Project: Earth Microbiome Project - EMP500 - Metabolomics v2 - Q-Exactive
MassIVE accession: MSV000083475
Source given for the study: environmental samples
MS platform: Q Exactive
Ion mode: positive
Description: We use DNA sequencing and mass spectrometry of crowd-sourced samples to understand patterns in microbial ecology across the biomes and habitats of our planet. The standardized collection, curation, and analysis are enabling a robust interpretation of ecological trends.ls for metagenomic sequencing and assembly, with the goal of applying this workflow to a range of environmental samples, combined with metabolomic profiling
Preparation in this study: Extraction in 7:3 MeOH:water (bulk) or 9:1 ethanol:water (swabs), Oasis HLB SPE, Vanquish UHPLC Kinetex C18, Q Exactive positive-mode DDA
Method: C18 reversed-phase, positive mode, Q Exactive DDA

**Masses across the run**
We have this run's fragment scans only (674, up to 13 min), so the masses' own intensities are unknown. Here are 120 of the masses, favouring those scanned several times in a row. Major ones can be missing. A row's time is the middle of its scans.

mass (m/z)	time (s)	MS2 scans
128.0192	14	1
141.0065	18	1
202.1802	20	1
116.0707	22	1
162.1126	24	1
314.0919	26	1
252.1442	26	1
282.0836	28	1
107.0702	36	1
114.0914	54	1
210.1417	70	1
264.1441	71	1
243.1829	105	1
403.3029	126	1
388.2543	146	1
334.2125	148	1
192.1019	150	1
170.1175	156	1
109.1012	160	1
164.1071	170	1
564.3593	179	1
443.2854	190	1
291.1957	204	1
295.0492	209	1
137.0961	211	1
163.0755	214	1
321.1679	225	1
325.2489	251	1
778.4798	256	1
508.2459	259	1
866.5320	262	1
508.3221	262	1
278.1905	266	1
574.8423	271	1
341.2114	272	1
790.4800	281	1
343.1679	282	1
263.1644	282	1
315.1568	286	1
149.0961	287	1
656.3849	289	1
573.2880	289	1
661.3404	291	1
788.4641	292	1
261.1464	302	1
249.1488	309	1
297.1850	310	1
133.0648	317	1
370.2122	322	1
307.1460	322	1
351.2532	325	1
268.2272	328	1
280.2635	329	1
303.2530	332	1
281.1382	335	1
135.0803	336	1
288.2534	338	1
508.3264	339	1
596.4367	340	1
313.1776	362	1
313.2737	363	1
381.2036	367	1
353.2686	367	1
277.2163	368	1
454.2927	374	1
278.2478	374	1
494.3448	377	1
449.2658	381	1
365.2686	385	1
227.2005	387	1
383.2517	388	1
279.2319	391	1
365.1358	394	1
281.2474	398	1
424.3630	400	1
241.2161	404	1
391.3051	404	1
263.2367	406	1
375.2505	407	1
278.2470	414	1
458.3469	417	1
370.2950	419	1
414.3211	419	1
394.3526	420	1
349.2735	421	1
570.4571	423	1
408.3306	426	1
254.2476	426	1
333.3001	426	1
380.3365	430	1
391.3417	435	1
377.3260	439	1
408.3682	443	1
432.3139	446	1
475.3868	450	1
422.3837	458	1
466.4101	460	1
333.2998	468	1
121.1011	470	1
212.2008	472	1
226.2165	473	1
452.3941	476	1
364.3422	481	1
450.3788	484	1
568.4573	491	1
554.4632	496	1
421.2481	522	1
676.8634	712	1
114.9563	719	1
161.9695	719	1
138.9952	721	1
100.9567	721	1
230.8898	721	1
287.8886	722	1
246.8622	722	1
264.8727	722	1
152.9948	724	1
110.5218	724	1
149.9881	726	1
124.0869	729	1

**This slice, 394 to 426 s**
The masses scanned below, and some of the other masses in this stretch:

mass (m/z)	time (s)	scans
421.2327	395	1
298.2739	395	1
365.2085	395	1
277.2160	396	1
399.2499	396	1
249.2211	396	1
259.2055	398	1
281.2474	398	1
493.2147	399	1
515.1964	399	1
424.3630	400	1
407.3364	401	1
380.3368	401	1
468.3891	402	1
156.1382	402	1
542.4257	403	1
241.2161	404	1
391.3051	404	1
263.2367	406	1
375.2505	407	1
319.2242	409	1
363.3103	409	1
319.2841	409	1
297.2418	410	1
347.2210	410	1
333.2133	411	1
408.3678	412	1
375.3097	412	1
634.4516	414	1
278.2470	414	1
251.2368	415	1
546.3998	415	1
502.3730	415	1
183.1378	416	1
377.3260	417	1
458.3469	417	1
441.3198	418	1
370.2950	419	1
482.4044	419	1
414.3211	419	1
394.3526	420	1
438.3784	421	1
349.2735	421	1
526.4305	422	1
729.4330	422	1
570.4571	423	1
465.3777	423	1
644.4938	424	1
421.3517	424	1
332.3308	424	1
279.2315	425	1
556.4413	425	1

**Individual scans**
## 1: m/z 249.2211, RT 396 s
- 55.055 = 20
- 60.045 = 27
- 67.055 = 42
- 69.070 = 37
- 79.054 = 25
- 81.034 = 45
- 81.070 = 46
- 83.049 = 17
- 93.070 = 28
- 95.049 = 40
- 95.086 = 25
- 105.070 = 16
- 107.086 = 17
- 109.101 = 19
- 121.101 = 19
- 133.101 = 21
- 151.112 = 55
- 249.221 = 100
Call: Ion formula C17H29O+; adduct and structure open. Estimated probability 1.00.
Annotated peaks: 249.221 C17H29O+ (precursor); 151.112 C10H15O+ loss of C7H14; 133.101 C10H13+; 121.101 C9H13+; 109.101 C8H13+; 107.086 C8H11+; 105.070 C8H9+; 95.086 C7H11+; 95.049 C6H7O+; 93.070 C7H9+; 83.049 C5H7O+; 81.070 C6H9+; 81.034 C5H5O+; 79.054 C6H7+; 69.070 C5H9+; 67.055 C5H7+; 55.055 C4H7+

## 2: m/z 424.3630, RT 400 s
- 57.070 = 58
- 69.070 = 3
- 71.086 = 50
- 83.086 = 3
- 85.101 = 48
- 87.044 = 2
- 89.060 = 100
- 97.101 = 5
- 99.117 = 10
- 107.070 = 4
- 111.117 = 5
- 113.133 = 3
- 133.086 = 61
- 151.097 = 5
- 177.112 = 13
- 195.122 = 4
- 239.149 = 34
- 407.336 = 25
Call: [M+NH4]+ of C22H46O6: Laureth-5, CCCCCCCCCCCCOCCOCCOCCOCCOCCO, or an isomer much like it. Estimated probability 0.94.
Possible structures for C22H46O6 [M+NH4]+ (probability): Laureth-5, CCCCCCCCCCCCOCCOCCOCCOCCOCCO 0.35; CCCCCC(C)CCCCCOCCOCCOCCOCCOCCO 0.07; CCCCCCCCC(C)CCOCCOCCOCCOCCOCCO 0.06; CCCCCCC(C)CCCCOCCOCCOCCOCCOCCO 0.03; something else 0.49
Annotated peaks: 407.336 C22H47O6+ loss of NH3; 239.149 C10H23O6+; 195.122 C8H19O5+; 151.097 C6H15O4+; 111.117 C8H15+; 99.117 C7H15+; 97.101 C7H13+; 85.101 C6H13+; 71.086 C5H11+; 57.070 C4H9+

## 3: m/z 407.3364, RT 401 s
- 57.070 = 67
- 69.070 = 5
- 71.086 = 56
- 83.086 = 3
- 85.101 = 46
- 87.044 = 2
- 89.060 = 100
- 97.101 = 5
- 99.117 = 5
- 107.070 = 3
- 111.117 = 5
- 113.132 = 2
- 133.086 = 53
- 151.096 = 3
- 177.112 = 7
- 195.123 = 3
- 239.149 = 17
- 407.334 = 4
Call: Elutes with scan 2, and together they fit one molecule, C22H46O6, as [M+NH4]+ there and [M+H]+ here. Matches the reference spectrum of Laureth-5. Formula C22H46O6, ion [M+H]+, structure CCCCCCCCCCCCOCCOCCOCCOCCOCCO. The spectrum does not place double bonds or branches. Class: Organooxygen compounds.
Annotated peaks: 407.334 C22H47O6+ (precursor); 239.149 C10H23O6+; 195.123 C8H19O5+; 151.096 C6H15O4+; 113.132 C8H17+; 111.117 C8H15+; 99.117 C7H15+; 97.101 C7H13+; 87.044 C4H7O2+; 85.101 C6H13+; 83.086 C6H11+; 71.086 C5H11+; 69.070 C5H9+; 57.070 C4H9+

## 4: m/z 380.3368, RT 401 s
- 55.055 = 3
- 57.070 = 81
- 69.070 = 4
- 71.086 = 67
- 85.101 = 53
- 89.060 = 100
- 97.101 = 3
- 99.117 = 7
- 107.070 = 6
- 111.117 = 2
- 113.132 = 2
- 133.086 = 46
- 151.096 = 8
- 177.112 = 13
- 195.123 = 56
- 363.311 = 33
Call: [M+NH4]+ of C20H42O5: 3,6,9,12-Tetraoxatetracosan-1-ol, CCCCCCCCCCCCOCCOCCOCCOCCO, or an isomer much like it. Estimated probability 0.97. Likely class: Organooxygen compounds.
Possible structures for C20H42O5 [M+NH4]+ (probability): 3,6,9,12-Tetraoxatetracosan-1-ol, CCCCCCCCCCCCOCCOCCOCCOCCO 0.40; 2-[2-[2-[2-(5-methylundecoxy)ethoxy]ethoxy]ethoxy]ethanol, CCCCCCC(C)CCCCOCCOCCOCCOCCO 0.05; something else 0.55
Annotated peaks: 363.311 C20H43O5+ loss of NH3; 195.123 C8H19O5+; 151.096 C6H15O4+; 107.070 C4H11O3+; 99.117 C7H15+; 85.101 C6H13+; 71.086 C5H11+; 57.070 C4H9+

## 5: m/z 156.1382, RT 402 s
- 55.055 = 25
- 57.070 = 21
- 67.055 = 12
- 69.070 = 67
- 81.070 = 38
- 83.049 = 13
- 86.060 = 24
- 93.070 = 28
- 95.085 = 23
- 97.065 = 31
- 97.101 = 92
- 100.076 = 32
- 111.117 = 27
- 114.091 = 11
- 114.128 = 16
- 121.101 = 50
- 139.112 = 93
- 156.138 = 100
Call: Ion formula C9H18NO+; adduct and structure open. Estimated probability 0.99.
Annotated peaks: 156.138 C9H18NO+ (precursor); 139.112 C9H15O+ loss of NH3; 121.101 C9H13+ loss of H2O + NH3; 114.128 C7H16N+ loss of C2H2O; 114.091 C6H12NO+ loss of C3H6; 111.117 C8H15+ loss of CH3NO; 100.076 C5H10NO+ loss of C4H8; 97.101 C7H13+ loss of C2H5NO; 97.065 C6H9O+ loss of C3H9N; 95.085 C7H11+ loss of C2H7NO; 93.070 C7H9+; 86.060 C4H8NO+ loss of C5H10; 83.049 C5H7O+ loss of C4H11N; 81.070 C6H9+ loss of C3H9NO; 69.070 C5H9+ loss of C4H9NO; 67.055 C5H7+ loss of C4H11NO; 57.070 C4H9+ loss of C5H9NO; 55.055 C4H7+

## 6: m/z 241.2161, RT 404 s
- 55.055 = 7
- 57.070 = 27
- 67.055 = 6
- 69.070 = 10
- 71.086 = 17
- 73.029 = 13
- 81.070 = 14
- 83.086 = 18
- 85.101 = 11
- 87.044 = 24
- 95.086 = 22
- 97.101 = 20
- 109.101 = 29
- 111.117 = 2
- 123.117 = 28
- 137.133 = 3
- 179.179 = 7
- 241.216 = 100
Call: Ion formula C15H29O2+; adduct and structure open. Estimated probability 1.00. Likely class: Fatty Acyls.
Annotated peaks: 241.216 C15H29O2+ (precursor); 179.179 C13H23+ loss of C2H6O2; 137.133 C10H17+; 123.117 C9H15+; 111.117 C8H15+; 109.101 C8H13+; 97.101 C7H13+; 95.086 C7H11+; 87.044 C4H7O2+; 85.101 C6H13+; 83.086 C6H11+; 81.070 C6H9+; 73.029 C3H5O2+; 71.086 C5H11+; 69.070 C5H9+; 67.055 C5H7+; 57.070 C4H9+; 55.055 C4H7+

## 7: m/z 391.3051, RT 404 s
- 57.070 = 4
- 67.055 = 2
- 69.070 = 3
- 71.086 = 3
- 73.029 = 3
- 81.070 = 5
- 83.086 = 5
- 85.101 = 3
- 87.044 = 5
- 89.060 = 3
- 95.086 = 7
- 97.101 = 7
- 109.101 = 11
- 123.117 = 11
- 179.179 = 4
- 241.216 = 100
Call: Ranked ion formulas (unconfirmed): C21H43O6+, score 0.89. Top candidate: [M+H]+ of C21H42O6. Assuming C21H43O6+: fragments: 241.216 C15H29O2+, 179.179 C13H23+, 123.117 C9H15+, 109.101 C8H13+, 97.101 C7H13+, 95.086 C7H11+, 87.044 C4H7O2+, 83.086 C6H11+, 81.070 C6H9+, 57.070 C4H9+.

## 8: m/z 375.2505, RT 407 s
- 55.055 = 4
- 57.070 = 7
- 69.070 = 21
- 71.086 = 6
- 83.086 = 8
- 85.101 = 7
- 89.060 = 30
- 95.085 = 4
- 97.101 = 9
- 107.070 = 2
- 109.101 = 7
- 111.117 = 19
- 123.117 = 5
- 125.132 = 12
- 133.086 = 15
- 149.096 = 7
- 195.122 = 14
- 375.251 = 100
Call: Ion formula probably C21H36NaO4+. This ion alone may not settle the call. Estimated probability 0.72.
Annotated peaks: 375.251 C21H36NaO4+ (precursor); 149.096 C10H13O+; 125.132 C9H17+; 123.117 C9H15+; 111.117 C8H15+; 109.101 C8H13+; 107.070 C4H11O3+; 97.101 C7H13+; 95.085 C7H11+; 85.101 C6H13+; 83.086 C6H11+; 71.086 C5H11+; 69.070 C5H9+; 57.070 C4H9+; 55.055 C4H7+

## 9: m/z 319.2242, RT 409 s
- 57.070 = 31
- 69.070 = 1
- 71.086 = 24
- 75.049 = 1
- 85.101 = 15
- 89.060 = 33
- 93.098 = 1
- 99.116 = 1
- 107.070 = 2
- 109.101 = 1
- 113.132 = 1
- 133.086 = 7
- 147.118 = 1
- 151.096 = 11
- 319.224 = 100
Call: Tentatively the lipid FA 18:2;O (C18H32O3, [M+Na]+). This ion alone may not settle the call. Estimated probability 0.62.
Annotated peaks: 319.224 C18H32NaO3+ (precursor); 109.101 C8H13+; 107.070 C4H11O3+; 85.101 C6H13+; 71.086 C5H11+; 57.070 C4H9+

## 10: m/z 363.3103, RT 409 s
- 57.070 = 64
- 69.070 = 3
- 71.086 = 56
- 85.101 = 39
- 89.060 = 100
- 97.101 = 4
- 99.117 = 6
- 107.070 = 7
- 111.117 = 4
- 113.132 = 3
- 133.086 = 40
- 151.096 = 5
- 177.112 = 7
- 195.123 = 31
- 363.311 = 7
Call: Putatively 3,6,9,12-Tetraoxatetracosan-1-ol (C20H42O5, [M+H]+): CCCCCCCCCCCCOCCOCCOCCOCCO Chain isomers are possible.
Annotated peaks: 363.311 C20H43O5+ (precursor); 195.123 C8H19O5+; 151.096 C6H15O4+; 113.132 C8H17+; 111.117 C8H15+; 107.070 C4H11O3+; 99.117 C7H15+; 97.101 C7H13+; 85.101 C6H13+; 71.086 C5H11+; 69.070 C5H9+; 57.070 C4H9+

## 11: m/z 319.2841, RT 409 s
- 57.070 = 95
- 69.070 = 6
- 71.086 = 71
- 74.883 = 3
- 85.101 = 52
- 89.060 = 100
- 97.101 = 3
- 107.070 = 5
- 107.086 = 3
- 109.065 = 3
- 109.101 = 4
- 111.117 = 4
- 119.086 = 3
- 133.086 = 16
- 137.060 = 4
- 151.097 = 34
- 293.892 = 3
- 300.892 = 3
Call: Neutral formula C18H38O4 ([M+H]+); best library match Triethylene Glycol Monododecyl Ether, SMILES CCCCCCCCCCCCOCCOCCOCCO. The spectrum does not place double bonds or branches.
Annotated peaks: 151.097 C6H15O4+; 107.070 C4H11O3+; 97.101 C7H13+; 85.101 C6H13+; 71.086 C5H11+; 57.070 C4H9+

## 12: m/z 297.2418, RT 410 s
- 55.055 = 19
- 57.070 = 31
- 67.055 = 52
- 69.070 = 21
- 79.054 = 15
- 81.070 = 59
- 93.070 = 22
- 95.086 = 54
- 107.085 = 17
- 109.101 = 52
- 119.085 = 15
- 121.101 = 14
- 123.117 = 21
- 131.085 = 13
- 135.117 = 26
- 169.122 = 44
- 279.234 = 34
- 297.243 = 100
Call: Elutes with scan 9, and the two masses fit one molecule, C18H32O3, as [M+Na]+ there and [M+H]+ here. So this ion is probably C18H33O3+.
Annotated peaks: 297.243 C18H33O3+ (precursor); 169.122 C10H17O2+; 135.117 C10H15+; 131.085 C10H11+; 123.117 C9H15+; 121.101 C9H13+; 119.085 C9H11+; 109.101 C8H13+; 107.085 C8H11+; 95.086 C7H11+; 93.070 C7H9+; 81.070 C6H9+; 79.054 C6H7+; 69.070 C5H9+; 67.055 C5H7+; 57.070 C4H9+; 55.055 C4H7+

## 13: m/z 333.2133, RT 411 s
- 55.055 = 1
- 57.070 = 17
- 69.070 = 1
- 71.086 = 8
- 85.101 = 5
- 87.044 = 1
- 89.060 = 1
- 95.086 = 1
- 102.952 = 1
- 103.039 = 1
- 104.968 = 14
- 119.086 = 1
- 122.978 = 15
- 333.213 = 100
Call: Fragments with one fitting formula: 103.039 C4H7O3+, 85.101 C6H13+, 71.086 C5H11+, 69.070 C5H9+, 57.070 C4H9+.

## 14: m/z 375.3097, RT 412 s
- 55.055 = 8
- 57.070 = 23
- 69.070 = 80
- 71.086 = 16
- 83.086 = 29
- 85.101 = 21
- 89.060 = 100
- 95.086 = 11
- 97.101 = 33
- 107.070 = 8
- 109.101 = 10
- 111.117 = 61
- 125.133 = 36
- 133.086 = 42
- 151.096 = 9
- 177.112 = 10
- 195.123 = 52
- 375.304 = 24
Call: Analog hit: 3,6,9,12-Tetraoxatetracosan-1-ol | CCCCCCCCCCCCOCCOCCOCCOCCO | [M+H]+ | delta +12.0000 | +C. So [M+H]+ of C21H42O5. The scaffold is a hypothesis.
Annotated peaks: 195.123 C8H19O5+; 151.096 C6H15O4+; 125.133 C9H17+; 111.117 C8H15+; 109.101 C8H13+; 107.070 C4H11O3+; 97.101 C7H13+; 95.086 C7H11+; 85.101 C6H13+; 83.086 C6H11+; 71.086 C5H11+; 69.070 C5H9+; 57.070 C4H9+; 55.055 C4H7+

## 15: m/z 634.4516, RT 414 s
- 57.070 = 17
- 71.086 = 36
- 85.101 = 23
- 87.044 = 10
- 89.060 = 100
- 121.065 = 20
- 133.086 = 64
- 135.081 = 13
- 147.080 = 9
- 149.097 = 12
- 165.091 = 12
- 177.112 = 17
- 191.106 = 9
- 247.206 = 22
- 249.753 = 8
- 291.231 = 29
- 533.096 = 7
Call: [M+NH4]+, C33H60O10, c1cc(CCCCCCCCC)ccc1OCCOCCOCCOCCOCCOCCOCCOCCOCCO, Nonoxynol-9 [level 2] Regioisomers cannot be ruled out by MS2.
Annotated peaks: 291.231 C19H31O2+ (piece *CCOCCOc1ccc(CCCCCCCCC)cc1); 247.206 C17H27O+ (piece *CCOc1ccc(CCCCCCCCC)cc1); 191.106 C12H15O2+; 177.112 C8H17O4+ (piece *CCOCCOCCOCCO); 165.091 C10H13O2+; 149.097 C10H13O+; 147.080 C10H11O+; 135.081 C9H11O+; 133.086 C6H13O3+ (piece *CCOCCOCCO); 121.065 C8H9O+; 89.060 C4H9O2+ (piece *CCOCCO); 87.044 C4H7O2+; 85.101 C6H13+ (piece *CCCCCC); 71.086 C5H11+ (piece *CCCCC); 57.070 C4H9+ (piece *CCCC)

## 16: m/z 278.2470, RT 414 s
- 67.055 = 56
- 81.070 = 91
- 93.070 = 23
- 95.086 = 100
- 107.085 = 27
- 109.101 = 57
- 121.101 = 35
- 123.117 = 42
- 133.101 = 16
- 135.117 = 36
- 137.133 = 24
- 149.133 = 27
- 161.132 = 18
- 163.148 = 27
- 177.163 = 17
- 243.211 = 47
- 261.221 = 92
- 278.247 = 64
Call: Ion formula C18H32NO+; adduct and structure open. Estimated probability 0.96.
Annotated peaks: 278.247 C18H32NO+ (precursor); 261.221 C18H29O+ loss of NH3; 243.211 C18H27+ loss of H2O + NH3; 177.163 C13H21+; 163.148 C12H19+; 161.132 C12H17+; 149.133 C11H17+; 137.133 C10H17+; 135.117 C10H15+; 133.101 C10H13+; 123.117 C9H15+; 121.101 C9H13+; 109.101 C8H13+; 107.085 C8H11+; 95.086 C7H11+; 93.070 C7H9+; 81.070 C6H9+; 67.055 C5H7+

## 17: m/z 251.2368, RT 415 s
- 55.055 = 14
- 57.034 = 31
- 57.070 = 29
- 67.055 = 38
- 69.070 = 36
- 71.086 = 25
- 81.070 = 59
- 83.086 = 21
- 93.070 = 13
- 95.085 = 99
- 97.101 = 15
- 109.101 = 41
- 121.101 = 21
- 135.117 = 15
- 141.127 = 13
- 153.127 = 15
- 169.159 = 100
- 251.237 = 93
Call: Ion formula C17H31O+; adduct and structure open. Estimated probability 1.00. Likely class: Organooxygen compounds.
Annotated peaks: 251.237 C17H31O+ (precursor); 169.159 C11H21O+ loss of C6H10; 153.127 C10H17O+ loss of C7H14; 141.127 C9H17O+; 135.117 C10H15+; 121.101 C9H13+; 109.101 C8H13+; 97.101 C7H13+; 95.085 C7H11+; 93.070 C7H9+; 83.086 C6H11+; 81.070 C6H9+; 71.086 C5H11+; 69.070 C5H9+; 67.055 C5H7+; 57.070 C4H9+; 57.034 C3H5O+; 55.055 C4H7+

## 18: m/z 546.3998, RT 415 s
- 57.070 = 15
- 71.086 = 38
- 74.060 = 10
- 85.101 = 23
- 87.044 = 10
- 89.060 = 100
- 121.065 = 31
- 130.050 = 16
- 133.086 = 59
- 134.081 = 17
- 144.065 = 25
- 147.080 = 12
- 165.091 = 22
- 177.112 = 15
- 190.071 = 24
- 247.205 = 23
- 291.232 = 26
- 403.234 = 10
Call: Ion formula C29H56NO8+; adduct and structure open. Estimated probability 1.00. Likely class: Benzene and substituted derivatives.
Annotated peaks: 403.234 C20H35O8+; 291.232 C19H31O2+; 247.205 C17H27O+; 190.071 C7H12NO5+; 165.091 C10H13O2+; 147.080 C10H11O+; 121.065 C8H9O+; 87.044 C4H7O2+; 85.101 C6H13+; 71.086 C5H11+; 57.070 C4H9+

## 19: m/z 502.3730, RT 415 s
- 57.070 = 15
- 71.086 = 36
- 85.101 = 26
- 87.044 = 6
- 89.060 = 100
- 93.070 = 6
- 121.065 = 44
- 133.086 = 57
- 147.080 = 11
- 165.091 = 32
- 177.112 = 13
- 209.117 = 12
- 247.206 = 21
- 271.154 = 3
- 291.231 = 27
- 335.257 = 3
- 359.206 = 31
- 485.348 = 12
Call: C27H52NO7+; most likely C27H48O7 as [M+NH4]+. No structure assigned. Estimated probability 0.99. Likely class: Benzene and substituted derivatives.
Possible structures for C27H48O7 [M+NH4]+ (probability): CCCCCCC(C)(C)c1ccc(OCCOCCOCCOCCOCCOCCO)cc1 0.21; CCCCCCCCCc1ccc(OCCOCCOCCOCCOCCOCCO)cc1 0.14; something else 0.65
Annotated peaks: 485.348 C27H49O7+ loss of NH3; 359.206 C18H31O7+; 247.206 C17H27O+; 209.117 C12H17O3+; 165.091 C10H13O2+; 147.080 C10H11O+; 121.065 C8H9O+; 93.070 C7H9+; 87.044 C4H7O2+; 85.101 C6H13+; 71.086 C5H11+; 57.070 C4H9+

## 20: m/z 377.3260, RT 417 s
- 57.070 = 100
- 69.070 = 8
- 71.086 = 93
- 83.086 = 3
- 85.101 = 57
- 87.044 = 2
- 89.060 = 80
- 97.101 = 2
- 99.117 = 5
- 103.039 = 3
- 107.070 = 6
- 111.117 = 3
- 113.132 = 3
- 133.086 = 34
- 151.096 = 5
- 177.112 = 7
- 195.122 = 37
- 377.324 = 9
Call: Tentatively 2-[2-[2-(2-tridecoxyethoxy)ethoxy]ethoxy]ethanol, CCCCCCCCCCCCCOCCOCCOCCOCCO or a related isomer (C21H44O5, [M+H]+). Estimated probability 0.58. Likely class: Organooxygen compounds.
Annotated peaks: 377.324 C21H45O5+ (precursor); 195.122 C8H19O5+; 151.096 C6H15O4+; 107.070 C4H11O3+; 99.117 C7H15+; 85.101 C6H13+; 71.086 C5H11+; 69.070 C5H9+; 57.070 C4H9+

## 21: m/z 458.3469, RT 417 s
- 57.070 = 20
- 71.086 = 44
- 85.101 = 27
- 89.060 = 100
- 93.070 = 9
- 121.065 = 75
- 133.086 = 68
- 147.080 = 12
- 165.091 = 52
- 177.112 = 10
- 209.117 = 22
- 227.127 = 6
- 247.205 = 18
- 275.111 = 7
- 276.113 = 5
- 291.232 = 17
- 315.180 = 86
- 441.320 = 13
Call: C25H48NO6+; most likely C25H44O6 as [M+NH4]+. No structure assigned. Estimated probability 0.99. Likely class: Benzene and substituted derivatives.
Possible structures for C25H44O6 [M+NH4]+ (probability): CCCCCCC(C)(C)c1ccc(OCCOCCOCCOCCOCCO)cc1 0.28; CCCCCCCCCc1ccc(OCCOCCOCCOCCOCCO)cc1 0.14; something else 0.58
Annotated peaks: 441.320 C25H45O6+ loss of NH3; 315.180 C16H27O6+; 247.205 C17H27O+; 227.127 C12H19O4+; 209.117 C12H17O3+; 165.091 C10H13O2+; 147.080 C10H11O+; 121.065 C8H9O+; 93.070 C7H9+; 85.101 C6H13+; 71.086 C5H11+; 57.070 C4H9+

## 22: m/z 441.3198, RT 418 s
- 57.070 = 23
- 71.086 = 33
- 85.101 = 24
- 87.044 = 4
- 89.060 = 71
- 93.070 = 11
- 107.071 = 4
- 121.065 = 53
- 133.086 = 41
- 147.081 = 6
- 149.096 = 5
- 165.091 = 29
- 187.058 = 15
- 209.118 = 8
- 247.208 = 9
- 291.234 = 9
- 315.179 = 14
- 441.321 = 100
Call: Elutes with scan 21, and the two masses fit one molecule, C25H44O6, as [M+NH4]+ there and [M+H]+ here. Tentatively CCCCCCCCCc1ccc(OCCOCCOCCOCCOCCO)cc1 or a related isomer (C25H44O6, [M+H]+). Estimated probability 0.52.
Possible structures for C25H44O6 [M+H]+ (probability): CCCCCCCCCc1ccc(OCCOCCOCCOCCOCCO)cc1 0.28; CCCCCCC(C)(C)c1ccc(OCCOCCOCCOCCOCCO)cc1 0.14; something else 0.58
Annotated peaks: 441.321 C25H45O6+ (precursor); 209.118 C12H17O3+; 165.091 C10H13O2+; 149.096 C10H13O+; 147.081 C10H11O+; 121.065 C8H9O+; 107.071 C4H11O3+; 93.070 C7H9+; 87.044 C4H7O2+; 85.101 C6H13+; 71.086 C5H11+; 57.070 C4H9+

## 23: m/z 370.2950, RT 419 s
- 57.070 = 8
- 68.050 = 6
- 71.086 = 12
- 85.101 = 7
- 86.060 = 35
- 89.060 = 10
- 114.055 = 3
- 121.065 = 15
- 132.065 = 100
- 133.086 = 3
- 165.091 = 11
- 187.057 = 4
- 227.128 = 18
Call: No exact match. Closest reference: Thr-C16:0, CCCCCCCCCCCCCCCC(=O)NC(C(=O)O)C(C)O ([M+H]+ 358.2952), shifted by +12.0000 (+C). That gives C21H39NO4 ([M+H]+). The formula is firmer than the structure.
Annotated peaks: 132.065 C5H10NO3+; 121.065 C8H9O+; 114.055 C5H8NO2+; 86.060 C4H8NO+; 85.101 C6H13+; 71.086 C5H11+; 68.050 C4H6N+; 57.070 C4H9+

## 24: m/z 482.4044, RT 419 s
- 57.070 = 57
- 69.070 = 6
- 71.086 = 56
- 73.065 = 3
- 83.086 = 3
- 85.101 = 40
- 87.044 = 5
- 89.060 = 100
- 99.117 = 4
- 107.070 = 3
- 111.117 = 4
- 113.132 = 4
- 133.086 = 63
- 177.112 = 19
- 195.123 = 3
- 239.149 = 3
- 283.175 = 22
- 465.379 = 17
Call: C25H56NO7+; most likely C25H52O7 as [M+NH4]+. No structure assigned. Estimated probability 0.99. Likely class: Organooxygen compounds.
Annotated peaks: 465.379 C25H53O7+ loss of NH3; 283.175 C12H27O7+; 99.117 C7H15+; 87.044 C4H7O2+; 85.101 C6H13+; 71.086 C5H11+; 69.070 C5H9+; 57.070 C4H9+

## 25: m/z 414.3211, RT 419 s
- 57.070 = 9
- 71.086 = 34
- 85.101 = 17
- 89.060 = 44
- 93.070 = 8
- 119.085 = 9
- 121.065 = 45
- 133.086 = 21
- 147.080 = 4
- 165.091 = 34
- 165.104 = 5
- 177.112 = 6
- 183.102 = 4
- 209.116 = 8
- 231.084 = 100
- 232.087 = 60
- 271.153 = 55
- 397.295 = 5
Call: Ion formula C23H44NO5+; adduct and structure open. Estimated probability 0.91.
Annotated peaks: 397.295 C23H41O5+ loss of NH3; 271.153 C14H23O5+; 183.102 C10H15O3+; 165.091 C10H13O2+; 147.080 C10H11O+; 121.065 C8H9O+; 119.085 C9H11+; 93.070 C7H9+; 85.101 C6H13+; 71.086 C5H11+; 57.070 C4H9+

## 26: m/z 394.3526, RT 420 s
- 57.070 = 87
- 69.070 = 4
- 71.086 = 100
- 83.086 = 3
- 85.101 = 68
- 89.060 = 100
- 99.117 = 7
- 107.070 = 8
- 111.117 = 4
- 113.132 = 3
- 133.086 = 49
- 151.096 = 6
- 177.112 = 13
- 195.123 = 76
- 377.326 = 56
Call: Comes out with scan 20, and the two masses fit one molecule, C21H44O5, as [M+H]+ there and [M+NH4]+ here. That would make the ion C21H48NO5+.
Annotated peaks: 377.326 C21H45O5+ loss of NH3; 195.123 C8H19O5+; 151.096 C6H15O4+; 107.070 C4H11O3+; 99.117 C7H15+; 85.101 C6H13+; 71.086 C5H11+; 57.070 C4H9+

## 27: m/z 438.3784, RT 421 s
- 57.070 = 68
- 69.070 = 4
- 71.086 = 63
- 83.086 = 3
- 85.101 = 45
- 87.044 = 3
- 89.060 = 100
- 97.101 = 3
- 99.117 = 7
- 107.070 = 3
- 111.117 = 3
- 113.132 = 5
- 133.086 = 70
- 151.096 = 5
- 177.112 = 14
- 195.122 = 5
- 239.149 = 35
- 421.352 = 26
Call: C23H52NO6+; most likely C23H48O6 as [M+NH4]+. No structure assigned. Estimated probability 0.99. Likely class: Organooxygen compounds.
Annotated peaks: 421.352 C23H49O6+ loss of NH3; 239.149 C10H23O6+; 195.122 C8H19O5+; 151.096 C6H15O4+; 113.132 C8H17+; 99.117 C7H15+; 85.101 C6H13+; 71.086 C5H11+; 69.070 C5H9+; 57.070 C4H9+

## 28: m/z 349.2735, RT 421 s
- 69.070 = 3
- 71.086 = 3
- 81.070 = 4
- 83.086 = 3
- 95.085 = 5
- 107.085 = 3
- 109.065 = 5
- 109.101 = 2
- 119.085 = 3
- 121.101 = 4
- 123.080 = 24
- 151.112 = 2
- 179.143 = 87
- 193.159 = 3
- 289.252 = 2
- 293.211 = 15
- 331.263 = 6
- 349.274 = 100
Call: C22H37O3+; most likely C22H36O3 as [M+H]+. No structure assigned. Estimated probability 0.80.
Possible structures for C22H36O3 [M+H]+ (probability): 12,15-Epoxy-13,14-dimethyleicosa-10,12,14-trienoic acid, CCCCCc1oc(C=CCCCCCCCCC(=O)O)c(C)c1C 0.38; something else 0.62
Annotated peaks: 349.274 C22H37O3+ (precursor); 331.263 C22H35O2+ loss of H2O; 293.211 C18H29O3+ loss of C4H8; 179.143 C12H19O+; 123.080 C8H11O+; 121.101 C9H13+; 109.065 C7H9O+; 107.085 C8H11+; 95.085 C7H11+; 81.070 C6H9+

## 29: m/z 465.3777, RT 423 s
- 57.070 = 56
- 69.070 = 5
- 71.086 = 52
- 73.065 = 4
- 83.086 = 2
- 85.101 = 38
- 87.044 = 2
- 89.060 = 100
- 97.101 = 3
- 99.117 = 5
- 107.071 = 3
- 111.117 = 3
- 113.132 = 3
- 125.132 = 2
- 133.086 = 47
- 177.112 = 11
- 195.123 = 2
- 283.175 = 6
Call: Appears at about the same time as scan 24, and together they fit one molecule, C25H52O7, as [M+NH4]+ there and [M+H]+ here. That would make the ion C25H53O7+.
Annotated peaks: 283.175 C12H27O7+; 99.117 C7H15+; 85.101 C6H13+; 71.086 C5H11+; 69.070 C5H9+; 57.070 C4H9+

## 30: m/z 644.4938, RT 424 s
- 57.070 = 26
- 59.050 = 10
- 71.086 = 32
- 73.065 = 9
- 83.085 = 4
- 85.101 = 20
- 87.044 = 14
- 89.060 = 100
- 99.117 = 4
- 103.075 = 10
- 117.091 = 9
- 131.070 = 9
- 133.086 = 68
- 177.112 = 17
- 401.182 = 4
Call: Tentatively CCCCCCCCCCCCOCCOCCOCCOCCOCCOCCOCCOCCOCCOCCO or a related isomer (C32H66O11, [M+NH4]+). Estimated probability 0.53. Likely class: Organooxygen compounds.
Annotated peaks: 177.112 C8H17O4+; 133.086 C6H13O3+; 131.070 C6H11O3+; 117.091 C6H13O2+; 103.075 C5H11O2+; 99.117 C7H15+; 89.060 C4H9O2+; 87.044 C4H7O2+; 85.101 C6H13+; 83.085 C6H11+; 73.065 C4H9O+; 71.086 C5H11+; 59.050 C3H7O+; 57.070 C4H9+

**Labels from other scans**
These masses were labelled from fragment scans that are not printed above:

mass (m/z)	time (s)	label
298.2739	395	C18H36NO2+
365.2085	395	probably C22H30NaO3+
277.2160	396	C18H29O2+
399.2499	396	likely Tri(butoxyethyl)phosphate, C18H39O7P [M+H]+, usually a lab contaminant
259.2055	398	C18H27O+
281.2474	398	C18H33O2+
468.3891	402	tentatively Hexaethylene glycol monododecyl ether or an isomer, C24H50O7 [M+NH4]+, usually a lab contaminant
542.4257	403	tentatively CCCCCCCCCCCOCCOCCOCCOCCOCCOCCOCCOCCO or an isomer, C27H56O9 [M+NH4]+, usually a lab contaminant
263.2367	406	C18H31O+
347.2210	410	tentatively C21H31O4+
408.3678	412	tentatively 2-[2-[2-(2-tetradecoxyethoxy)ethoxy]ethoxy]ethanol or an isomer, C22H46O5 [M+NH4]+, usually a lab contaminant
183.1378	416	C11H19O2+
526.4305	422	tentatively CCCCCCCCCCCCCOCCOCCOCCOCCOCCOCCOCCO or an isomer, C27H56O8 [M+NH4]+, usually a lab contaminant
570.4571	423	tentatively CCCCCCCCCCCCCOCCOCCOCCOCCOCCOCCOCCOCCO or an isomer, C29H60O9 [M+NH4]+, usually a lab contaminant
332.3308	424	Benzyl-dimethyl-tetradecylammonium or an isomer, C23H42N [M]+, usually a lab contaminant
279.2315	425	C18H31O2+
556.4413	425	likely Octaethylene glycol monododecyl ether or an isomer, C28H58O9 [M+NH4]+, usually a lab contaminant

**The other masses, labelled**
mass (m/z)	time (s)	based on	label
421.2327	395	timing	probably [M+Na]+ of the molecule that gives 399.2499 (likely Tri(butoxyethyl)phosphate), usually a lab contaminant
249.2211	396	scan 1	C17H29O+
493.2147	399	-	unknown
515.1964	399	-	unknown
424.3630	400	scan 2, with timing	probably [M+NH4]+ of the molecule that gives 407.3364 (putatively Laureth-5 or an isomer), usually a lab contaminant
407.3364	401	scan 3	putatively Laureth-5 or an isomer, C22H46O6 [M+H]+, usually a lab contaminant
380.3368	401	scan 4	3,6,9,12-Tetraoxatetracosan-1-ol or an isomer, C20H42O5 [M+NH4]+, usually a lab contaminant
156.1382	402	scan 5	C9H18NO+
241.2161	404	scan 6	C15H29O2+
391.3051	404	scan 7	unknown
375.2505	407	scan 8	tentatively C21H36NaO4+
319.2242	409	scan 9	tentatively FA 18:2;O, C18H32O3 [M+Na]+
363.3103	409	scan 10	putatively 3,6,9,12-Tetraoxatetracosan-1-ol or an isomer, C20H42O5 [M+H]+, usually a lab contaminant
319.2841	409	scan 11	putatively Triethylene Glycol Monododecyl Ether or an isomer, C18H38O4 [M+H]+, usually a lab contaminant
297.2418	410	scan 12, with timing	probably [M+H]+ of the molecule that gives 319.2242 (tentatively FA 18:2;O)
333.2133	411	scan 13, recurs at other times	unknown (perhaps background, or a peak's tail)
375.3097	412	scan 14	probably C21H42O5 [M+H]+
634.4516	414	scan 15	putatively Nonoxynol-9, C33H60O10 [M+NH4]+, usually a lab contaminant
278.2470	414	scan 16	C18H32NO+
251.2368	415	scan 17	C17H31O+
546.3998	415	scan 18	C29H56NO8+, in a PEG-type series, so probably a contaminant
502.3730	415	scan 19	probably C27H48O7 [M+NH4]+, in a PEG-type series, so probably a contaminant
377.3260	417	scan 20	tentatively 2-[2-[2-(2-tridecoxyethoxy)ethoxy]ethoxy]ethanol or an isomer, C21H44O5 [M+H]+, usually a lab contaminant
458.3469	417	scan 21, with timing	probably [M+NH4]+ of the molecule that gives 441.3198 (tentatively CCCCCCCCCc1ccc(OCCOCCOCCOCCOCCO)cc1 or an isomer), usually a lab contaminant
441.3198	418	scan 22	tentatively CCCCCCCCCc1ccc(OCCOCCOCCOCCOCCO)cc1 or an isomer, C25H44O6 [M+H]+, usually a lab contaminant
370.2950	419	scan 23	probably C21H39NO4 [M+H]+, in a PEG-type series, so probably a contaminant
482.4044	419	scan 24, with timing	probably [M+NH4]+ of the molecule that gives 465.3777 (C25H52O7)
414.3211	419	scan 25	C23H44NO5+, in a PEG-type series, so probably a contaminant
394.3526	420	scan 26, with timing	probably [M+NH4]+ of the molecule that gives 377.3260 (C21H44O5), usually a lab contaminant
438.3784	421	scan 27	probably C23H48O6 [M+NH4]+, in a PEG-type series, so probably a contaminant
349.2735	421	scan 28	probably C22H36O3 [M+H]+
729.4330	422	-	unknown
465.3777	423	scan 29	probably C25H52O7 [M+H]+
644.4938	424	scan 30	tentatively CCCCCCCCCCCCOCCOCCOCCOCCOCCOCCOCCOCCOCCOCCO or an isomer, C32H66O11 [M+NH4]+, usually a lab contaminant
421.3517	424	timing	probably [M+H]+ of the molecule that gives 438.3784 (C23H48O6), in a PEG-type series, so probably a contaminant

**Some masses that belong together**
- At 396 s, 2 masses probably come from one molecule, likely Tri(butoxyethyl)phosphate (C18H39O7P), usually a lab contaminant: 399.2499 [M+H]+ and 421.2327 [M+Na]+.
- At 401 s, 2 masses probably come from one molecule, putatively Laureth-5 or an isomer (C22H46O6), usually a lab contaminant: 407.3364 [M+H]+ and 424.3630 [M+NH4]+.
- At 409 s, 2 masses probably come from one molecule, tentatively FA 18:2;O (C18H32O3): 319.2242 [M+Na]+ and 297.2418 [M+H]+.
- At 417 s, 2 masses probably come from one molecule, tentatively 2-[2-[2-(2-tridecoxyethoxy)ethoxy]ethoxy]ethanol or an isomer (C21H44O5), usually a lab contaminant: 377.3260 [M+H]+ and 394.3526 [M+NH4]+.
- At 418 s, 2 masses probably come from one molecule, tentatively CCCCCCCCCc1ccc(OCCOCCOCCOCCOCCO)cc1 or an isomer (C25H44O6), usually a lab contaminant: 441.3198 [M+H]+ and 458.3469 [M+NH4]+.
- At 421 s, 2 masses probably come from one molecule, C23H48O6, in a PEG-type series, so probably a contaminant: 438.3784 [M+NH4]+ and 421.3517 [M+H]+.
- At 423 s, 2 masses probably come from one molecule, C25H52O7: 465.3777 [M+H]+ and 482.4044 [M+NH4]+.